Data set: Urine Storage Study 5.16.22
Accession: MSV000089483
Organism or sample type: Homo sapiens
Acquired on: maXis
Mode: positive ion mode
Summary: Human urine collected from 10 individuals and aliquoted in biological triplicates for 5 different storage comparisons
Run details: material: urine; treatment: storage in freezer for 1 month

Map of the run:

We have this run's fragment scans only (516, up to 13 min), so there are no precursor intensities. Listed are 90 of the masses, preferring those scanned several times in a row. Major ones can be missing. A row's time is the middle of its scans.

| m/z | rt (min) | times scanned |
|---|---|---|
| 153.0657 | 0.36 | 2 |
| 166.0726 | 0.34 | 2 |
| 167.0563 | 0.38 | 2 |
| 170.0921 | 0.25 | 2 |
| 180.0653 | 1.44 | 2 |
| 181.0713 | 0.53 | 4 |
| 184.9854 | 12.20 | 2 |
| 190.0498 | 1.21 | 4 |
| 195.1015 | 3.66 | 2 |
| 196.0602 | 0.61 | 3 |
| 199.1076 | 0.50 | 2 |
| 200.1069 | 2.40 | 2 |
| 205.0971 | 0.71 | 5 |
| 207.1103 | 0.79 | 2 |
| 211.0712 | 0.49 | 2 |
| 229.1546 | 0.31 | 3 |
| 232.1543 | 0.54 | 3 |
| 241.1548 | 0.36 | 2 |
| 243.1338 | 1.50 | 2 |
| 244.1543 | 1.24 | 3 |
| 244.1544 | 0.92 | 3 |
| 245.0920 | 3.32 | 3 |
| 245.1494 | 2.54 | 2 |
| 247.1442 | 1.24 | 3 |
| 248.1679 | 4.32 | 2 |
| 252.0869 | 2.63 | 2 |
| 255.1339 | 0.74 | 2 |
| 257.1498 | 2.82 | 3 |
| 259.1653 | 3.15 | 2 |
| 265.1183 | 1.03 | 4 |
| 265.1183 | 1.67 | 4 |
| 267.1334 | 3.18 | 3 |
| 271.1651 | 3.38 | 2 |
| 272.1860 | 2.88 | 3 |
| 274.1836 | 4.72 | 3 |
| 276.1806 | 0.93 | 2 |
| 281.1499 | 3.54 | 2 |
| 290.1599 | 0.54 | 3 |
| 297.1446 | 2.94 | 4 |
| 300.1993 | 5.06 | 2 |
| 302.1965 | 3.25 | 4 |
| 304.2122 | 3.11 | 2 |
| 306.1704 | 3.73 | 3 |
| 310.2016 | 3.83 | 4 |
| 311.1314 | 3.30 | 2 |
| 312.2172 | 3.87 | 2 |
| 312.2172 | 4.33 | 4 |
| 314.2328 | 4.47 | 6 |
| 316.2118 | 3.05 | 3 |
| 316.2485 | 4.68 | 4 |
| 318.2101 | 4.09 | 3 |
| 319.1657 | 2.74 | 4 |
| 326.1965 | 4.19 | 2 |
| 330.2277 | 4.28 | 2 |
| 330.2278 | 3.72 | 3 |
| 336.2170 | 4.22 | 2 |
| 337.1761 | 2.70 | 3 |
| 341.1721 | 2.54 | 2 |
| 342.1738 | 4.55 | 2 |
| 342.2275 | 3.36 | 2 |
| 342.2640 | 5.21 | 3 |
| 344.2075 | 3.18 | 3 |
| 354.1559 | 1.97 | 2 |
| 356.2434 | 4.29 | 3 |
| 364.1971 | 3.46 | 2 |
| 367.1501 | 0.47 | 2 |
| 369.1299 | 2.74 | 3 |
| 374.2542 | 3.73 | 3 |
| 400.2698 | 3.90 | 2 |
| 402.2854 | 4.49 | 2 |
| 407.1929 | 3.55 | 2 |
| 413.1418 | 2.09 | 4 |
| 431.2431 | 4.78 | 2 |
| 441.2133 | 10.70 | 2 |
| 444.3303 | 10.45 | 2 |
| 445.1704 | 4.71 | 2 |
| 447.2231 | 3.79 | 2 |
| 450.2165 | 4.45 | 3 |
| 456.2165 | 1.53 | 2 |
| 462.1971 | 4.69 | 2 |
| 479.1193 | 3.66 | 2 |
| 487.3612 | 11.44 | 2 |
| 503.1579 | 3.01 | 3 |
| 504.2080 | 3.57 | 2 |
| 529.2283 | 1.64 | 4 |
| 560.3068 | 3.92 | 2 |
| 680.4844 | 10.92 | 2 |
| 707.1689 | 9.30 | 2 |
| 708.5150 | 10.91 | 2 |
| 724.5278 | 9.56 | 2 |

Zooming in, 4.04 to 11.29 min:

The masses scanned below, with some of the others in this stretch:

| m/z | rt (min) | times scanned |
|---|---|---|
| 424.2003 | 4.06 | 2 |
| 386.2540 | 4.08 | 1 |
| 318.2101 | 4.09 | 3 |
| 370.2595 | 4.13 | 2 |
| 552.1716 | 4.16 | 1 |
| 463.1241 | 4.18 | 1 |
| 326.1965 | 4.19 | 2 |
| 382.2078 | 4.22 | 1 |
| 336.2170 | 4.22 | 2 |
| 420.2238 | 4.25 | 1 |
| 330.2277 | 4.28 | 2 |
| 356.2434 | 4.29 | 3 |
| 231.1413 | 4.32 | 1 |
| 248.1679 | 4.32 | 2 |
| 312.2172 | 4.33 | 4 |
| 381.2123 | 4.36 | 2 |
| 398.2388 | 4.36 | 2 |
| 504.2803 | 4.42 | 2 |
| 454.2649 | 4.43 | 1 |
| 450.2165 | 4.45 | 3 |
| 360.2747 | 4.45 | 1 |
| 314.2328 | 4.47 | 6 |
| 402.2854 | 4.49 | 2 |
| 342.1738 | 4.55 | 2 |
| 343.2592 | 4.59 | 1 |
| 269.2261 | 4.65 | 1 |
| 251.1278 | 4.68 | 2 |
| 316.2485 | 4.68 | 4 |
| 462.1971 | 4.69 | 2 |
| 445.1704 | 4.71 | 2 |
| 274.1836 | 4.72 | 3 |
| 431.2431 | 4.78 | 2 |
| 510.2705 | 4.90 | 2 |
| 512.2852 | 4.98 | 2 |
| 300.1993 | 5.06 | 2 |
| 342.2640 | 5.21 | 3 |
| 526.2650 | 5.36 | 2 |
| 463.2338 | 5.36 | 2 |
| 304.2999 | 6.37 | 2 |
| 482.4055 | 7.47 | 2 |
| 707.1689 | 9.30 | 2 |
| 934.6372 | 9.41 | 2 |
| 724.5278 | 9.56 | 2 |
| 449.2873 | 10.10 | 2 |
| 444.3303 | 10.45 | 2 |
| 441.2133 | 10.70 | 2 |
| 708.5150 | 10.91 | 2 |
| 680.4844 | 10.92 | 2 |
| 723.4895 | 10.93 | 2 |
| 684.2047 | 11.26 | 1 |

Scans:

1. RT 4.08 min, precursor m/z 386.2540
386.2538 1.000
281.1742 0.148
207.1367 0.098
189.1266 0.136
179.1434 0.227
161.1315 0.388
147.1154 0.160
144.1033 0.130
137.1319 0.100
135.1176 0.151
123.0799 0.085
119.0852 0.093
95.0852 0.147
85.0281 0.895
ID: Assigned ions: 281.1742 C16H25O4+, 189.1266 C13H17O+, 179.1434 C12H19O+, 161.1315 C12H17+, 95.0852 C7H11+, 85.0281 C4H5O2+. The ion is C20H36NO6+. Estimated probability 1.00. Likely class: Fatty Acyls.

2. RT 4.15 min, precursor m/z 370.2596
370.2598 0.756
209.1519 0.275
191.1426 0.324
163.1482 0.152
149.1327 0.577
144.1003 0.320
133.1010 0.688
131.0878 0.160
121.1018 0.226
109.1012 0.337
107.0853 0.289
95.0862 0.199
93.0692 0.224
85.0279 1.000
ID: CAR 13:2;O, C20H35NO5, [M+H]+; acylcarnitine by its class-specific fragments.

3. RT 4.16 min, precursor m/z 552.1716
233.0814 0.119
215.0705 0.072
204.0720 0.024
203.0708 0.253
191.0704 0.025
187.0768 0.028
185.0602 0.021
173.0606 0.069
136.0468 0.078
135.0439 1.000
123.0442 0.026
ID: Fragment formulas: 215.0705 C13H11O3+, 135.0439 C8H7O2+. C25H30NO13+; most likely C25H26O13 as [M+NH4]+. No structure assigned. Estimated probability 0.98.

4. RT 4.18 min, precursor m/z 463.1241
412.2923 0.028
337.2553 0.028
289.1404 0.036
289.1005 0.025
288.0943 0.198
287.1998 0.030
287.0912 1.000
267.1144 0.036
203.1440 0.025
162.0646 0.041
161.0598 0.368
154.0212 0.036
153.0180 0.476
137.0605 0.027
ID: Assigned ions: 287.0912 C16H15O5+, 153.0180 C7H5O4+. The ion is C22H23O11+. Estimated probability 1.00. Likely class: Flavonoids.

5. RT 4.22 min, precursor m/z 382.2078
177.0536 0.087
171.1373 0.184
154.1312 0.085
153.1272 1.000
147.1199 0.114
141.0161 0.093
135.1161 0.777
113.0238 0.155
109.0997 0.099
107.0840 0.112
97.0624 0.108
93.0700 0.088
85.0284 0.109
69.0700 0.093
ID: Peaks explained: 171.1373 C10H19O2+, 153.1272 C10H17O+, 135.1161 C10H15+. C16H32NO9+; most likely C16H28O9 as [M+NH4]+. No structure assigned. Estimated probability 0.98.

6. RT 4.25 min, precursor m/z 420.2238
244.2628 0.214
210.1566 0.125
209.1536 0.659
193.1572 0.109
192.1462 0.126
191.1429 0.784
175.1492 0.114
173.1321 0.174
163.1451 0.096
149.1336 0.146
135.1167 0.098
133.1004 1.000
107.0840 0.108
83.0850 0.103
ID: Peaks explained: 209.1536 C13H21O2+, 191.1429 C13H19O+, 173.1321 C13H17+, 133.1004 C10H13+. C19H34NO9+; most likely C19H30O9 as [M+NH4]+. No structure assigned. Estimated probability 0.94.

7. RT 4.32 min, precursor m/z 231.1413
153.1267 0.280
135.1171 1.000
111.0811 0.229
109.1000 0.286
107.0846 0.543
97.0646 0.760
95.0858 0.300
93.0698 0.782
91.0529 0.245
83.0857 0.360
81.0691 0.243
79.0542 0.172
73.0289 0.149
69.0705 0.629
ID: Peaks explained: 135.1171 C10H15+, 107.0846 C8H11+, 97.0646 C6H9O+, 93.0698 C7H9+, 83.0857 C6H11+, 69.0705 C5H9+. The ion is C12H23O2S+. Estimated probability 0.99.

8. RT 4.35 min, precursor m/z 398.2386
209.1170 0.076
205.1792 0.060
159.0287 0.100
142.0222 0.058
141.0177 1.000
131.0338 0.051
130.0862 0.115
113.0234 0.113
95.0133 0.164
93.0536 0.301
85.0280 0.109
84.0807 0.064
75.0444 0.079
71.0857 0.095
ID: Fragments: 141.0177 C6H5O4+, 93.0536 C3H9O3+. C17H36NO9+; most likely C17H32O9 as [M+NH4]+. No structure assigned. Estimated probability 0.98.

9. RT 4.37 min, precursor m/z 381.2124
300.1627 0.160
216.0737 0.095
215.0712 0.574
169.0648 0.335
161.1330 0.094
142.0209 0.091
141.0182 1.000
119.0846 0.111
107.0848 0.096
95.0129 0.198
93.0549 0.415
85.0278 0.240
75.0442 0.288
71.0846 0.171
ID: Elutes with scan 8, and together they fit one molecule, C17H32O9, as [M+NH4]+ there and [M+H]+ here. The ion is then C17H33O9+.

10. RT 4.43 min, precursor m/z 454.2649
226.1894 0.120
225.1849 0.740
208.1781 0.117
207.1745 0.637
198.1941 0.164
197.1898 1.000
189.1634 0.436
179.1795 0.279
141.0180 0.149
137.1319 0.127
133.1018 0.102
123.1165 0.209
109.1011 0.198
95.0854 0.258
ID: Assigned product ions: 225.1849 C14H25O2+, 207.1745 C14H23O+, 197.1898 C13H25O+. C20H40NO10+; most likely C20H36O10 as [M+NH4]+. No structure assigned. Estimated probability 0.97. Likely class: Fatty Acyls.

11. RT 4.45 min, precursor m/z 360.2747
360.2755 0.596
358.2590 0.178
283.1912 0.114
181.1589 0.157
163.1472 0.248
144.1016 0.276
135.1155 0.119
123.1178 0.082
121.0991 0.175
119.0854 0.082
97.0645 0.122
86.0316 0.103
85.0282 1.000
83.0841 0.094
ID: CAR 12:0;O, C19H37NO5, [M+H]+; acylcarnitine by its class-specific fragments.

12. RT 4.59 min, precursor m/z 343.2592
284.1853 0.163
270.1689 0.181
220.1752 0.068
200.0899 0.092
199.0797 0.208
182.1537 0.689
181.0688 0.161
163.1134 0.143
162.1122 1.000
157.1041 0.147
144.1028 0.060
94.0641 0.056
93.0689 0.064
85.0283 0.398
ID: Ion formula probably C18H35N2O4+. Estimated probability 0.51.

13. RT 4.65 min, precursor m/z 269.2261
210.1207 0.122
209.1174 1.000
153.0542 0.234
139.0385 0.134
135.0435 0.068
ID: Unassigned.

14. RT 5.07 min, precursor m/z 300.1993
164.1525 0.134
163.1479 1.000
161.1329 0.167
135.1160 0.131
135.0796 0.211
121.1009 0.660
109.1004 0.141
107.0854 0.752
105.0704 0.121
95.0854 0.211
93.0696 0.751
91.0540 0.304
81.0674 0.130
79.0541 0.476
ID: Peaks explained: 163.1479 C12H19+, 107.0854 C8H11+. Ion formula probably C16H30NO2S+. Estimated probability 0.65.

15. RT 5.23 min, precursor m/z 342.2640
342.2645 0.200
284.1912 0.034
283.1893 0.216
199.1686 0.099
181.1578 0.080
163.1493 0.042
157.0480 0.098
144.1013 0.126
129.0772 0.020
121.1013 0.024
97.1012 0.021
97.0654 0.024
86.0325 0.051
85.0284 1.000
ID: Assigned ions: 283.1893 C16H27O4+, 85.0284 C4H5O2+. Fragments are those of a acylcarnitine. Mass fits CAR 12:1, C19H35NO4, as [M+H]+.

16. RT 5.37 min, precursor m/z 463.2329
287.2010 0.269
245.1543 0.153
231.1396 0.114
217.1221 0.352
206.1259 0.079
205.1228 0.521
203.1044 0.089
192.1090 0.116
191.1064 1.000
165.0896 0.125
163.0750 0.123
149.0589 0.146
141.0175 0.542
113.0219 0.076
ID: Assigned product ions: 287.2010 C19H27O2+, 217.1221 C14H17O2+, 191.1064 C12H15O2+, 141.0175 C6H5O4+. The ion is C25H35O8+. Estimated probability 0.98.

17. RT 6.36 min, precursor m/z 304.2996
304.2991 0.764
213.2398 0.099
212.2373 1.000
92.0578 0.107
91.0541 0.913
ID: Assigned ions: 212.2373 C14H30N+, 91.0541 C7H7+. Benzododecinium, CCCCCCCCCCCC[N+](C)(C)Cc1ccccc1 or a close isomer (C21H38N, [M]+). Estimated probability 0.97. Likely class: Benzene and substituted derivatives.

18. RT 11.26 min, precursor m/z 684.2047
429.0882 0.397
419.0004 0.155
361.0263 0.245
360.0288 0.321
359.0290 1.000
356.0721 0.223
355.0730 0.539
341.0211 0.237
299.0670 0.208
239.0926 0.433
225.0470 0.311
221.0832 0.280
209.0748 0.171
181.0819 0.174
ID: Likely siloxane background ion. Estimated probability 0.95.

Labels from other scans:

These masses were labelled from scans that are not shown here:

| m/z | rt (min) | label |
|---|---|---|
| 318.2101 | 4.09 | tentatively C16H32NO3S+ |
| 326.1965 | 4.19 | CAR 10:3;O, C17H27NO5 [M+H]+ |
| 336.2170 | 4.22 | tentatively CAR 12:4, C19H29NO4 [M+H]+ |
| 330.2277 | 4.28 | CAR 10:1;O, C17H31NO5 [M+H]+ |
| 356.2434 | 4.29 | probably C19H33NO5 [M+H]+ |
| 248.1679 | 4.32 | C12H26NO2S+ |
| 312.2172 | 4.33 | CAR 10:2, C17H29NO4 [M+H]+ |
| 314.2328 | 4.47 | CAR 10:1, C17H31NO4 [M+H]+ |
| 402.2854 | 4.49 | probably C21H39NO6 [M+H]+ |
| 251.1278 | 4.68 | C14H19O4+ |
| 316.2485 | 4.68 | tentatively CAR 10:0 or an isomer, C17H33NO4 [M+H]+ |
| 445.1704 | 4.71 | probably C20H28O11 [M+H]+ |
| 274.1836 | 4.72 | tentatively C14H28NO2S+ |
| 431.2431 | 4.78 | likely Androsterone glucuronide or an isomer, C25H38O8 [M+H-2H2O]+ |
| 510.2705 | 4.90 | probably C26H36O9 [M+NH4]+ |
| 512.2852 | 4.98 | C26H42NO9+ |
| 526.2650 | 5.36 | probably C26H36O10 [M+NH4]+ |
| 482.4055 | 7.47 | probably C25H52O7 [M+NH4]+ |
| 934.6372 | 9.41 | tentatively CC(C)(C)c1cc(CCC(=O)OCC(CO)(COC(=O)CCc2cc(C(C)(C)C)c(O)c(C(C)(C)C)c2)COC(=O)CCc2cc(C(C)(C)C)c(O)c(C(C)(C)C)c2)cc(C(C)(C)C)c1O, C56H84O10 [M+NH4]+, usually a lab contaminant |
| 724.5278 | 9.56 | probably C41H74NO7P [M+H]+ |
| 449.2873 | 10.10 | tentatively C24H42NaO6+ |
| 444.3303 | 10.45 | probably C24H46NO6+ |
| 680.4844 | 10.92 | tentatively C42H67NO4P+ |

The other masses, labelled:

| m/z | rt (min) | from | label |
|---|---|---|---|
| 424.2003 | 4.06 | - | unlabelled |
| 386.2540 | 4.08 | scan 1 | C20H36NO6+ |
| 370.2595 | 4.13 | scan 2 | CAR 13:2;O, C20H35NO5 [M+H]+ |
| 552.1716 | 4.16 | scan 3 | probably C25H26O13 [M+NH4]+ |
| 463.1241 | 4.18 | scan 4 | C22H23O11+ |
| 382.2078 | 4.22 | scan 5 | probably C16H28O9 [M+NH4]+ |
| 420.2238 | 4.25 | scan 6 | probably C19H30O9 [M+NH4]+ |
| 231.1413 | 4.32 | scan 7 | C12H23O2S+ |
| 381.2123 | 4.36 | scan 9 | probably C17H32O9 [M+H]+ |
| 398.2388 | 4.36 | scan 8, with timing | probably [M+NH4]+ of the molecule that gives 381.2123 (C17H32O9) |
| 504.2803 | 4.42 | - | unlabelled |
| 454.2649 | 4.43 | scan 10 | probably C20H36O10 [M+NH4]+ |
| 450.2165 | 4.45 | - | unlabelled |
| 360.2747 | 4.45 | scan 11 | CAR 12:0;O, C19H37NO5 [M+H]+ |
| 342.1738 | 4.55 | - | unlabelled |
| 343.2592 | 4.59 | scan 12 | tentatively C18H35N2O4+ |
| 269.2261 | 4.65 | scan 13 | unlabelled |
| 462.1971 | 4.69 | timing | probably [M+NH4]+ of the molecule that gives 445.1704 (C20H28O11) |
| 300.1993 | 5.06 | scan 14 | tentatively C16H30NO2S+ |
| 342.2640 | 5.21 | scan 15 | CAR 12:1, C19H35NO4 [M+H]+ |
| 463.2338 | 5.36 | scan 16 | C25H35O8+ |
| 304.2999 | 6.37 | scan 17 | Benzododecinium or an isomer, C21H38N [M]+, usually a lab contaminant |
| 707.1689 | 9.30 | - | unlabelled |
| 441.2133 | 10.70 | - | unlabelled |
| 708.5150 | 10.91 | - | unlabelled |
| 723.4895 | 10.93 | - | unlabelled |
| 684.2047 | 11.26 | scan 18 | probably a siloxane background ion |

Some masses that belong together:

- At 4.36 min, 2 masses probably come from one molecule, C17H32O9: 381.2123 [M+H]+ and 398.2388 [M+NH4]+.
- At 4.71 min, 2 masses probably come from one molecule, C20H28O11: 445.1704 [M+H]+ and 462.1971 [M+NH4]+.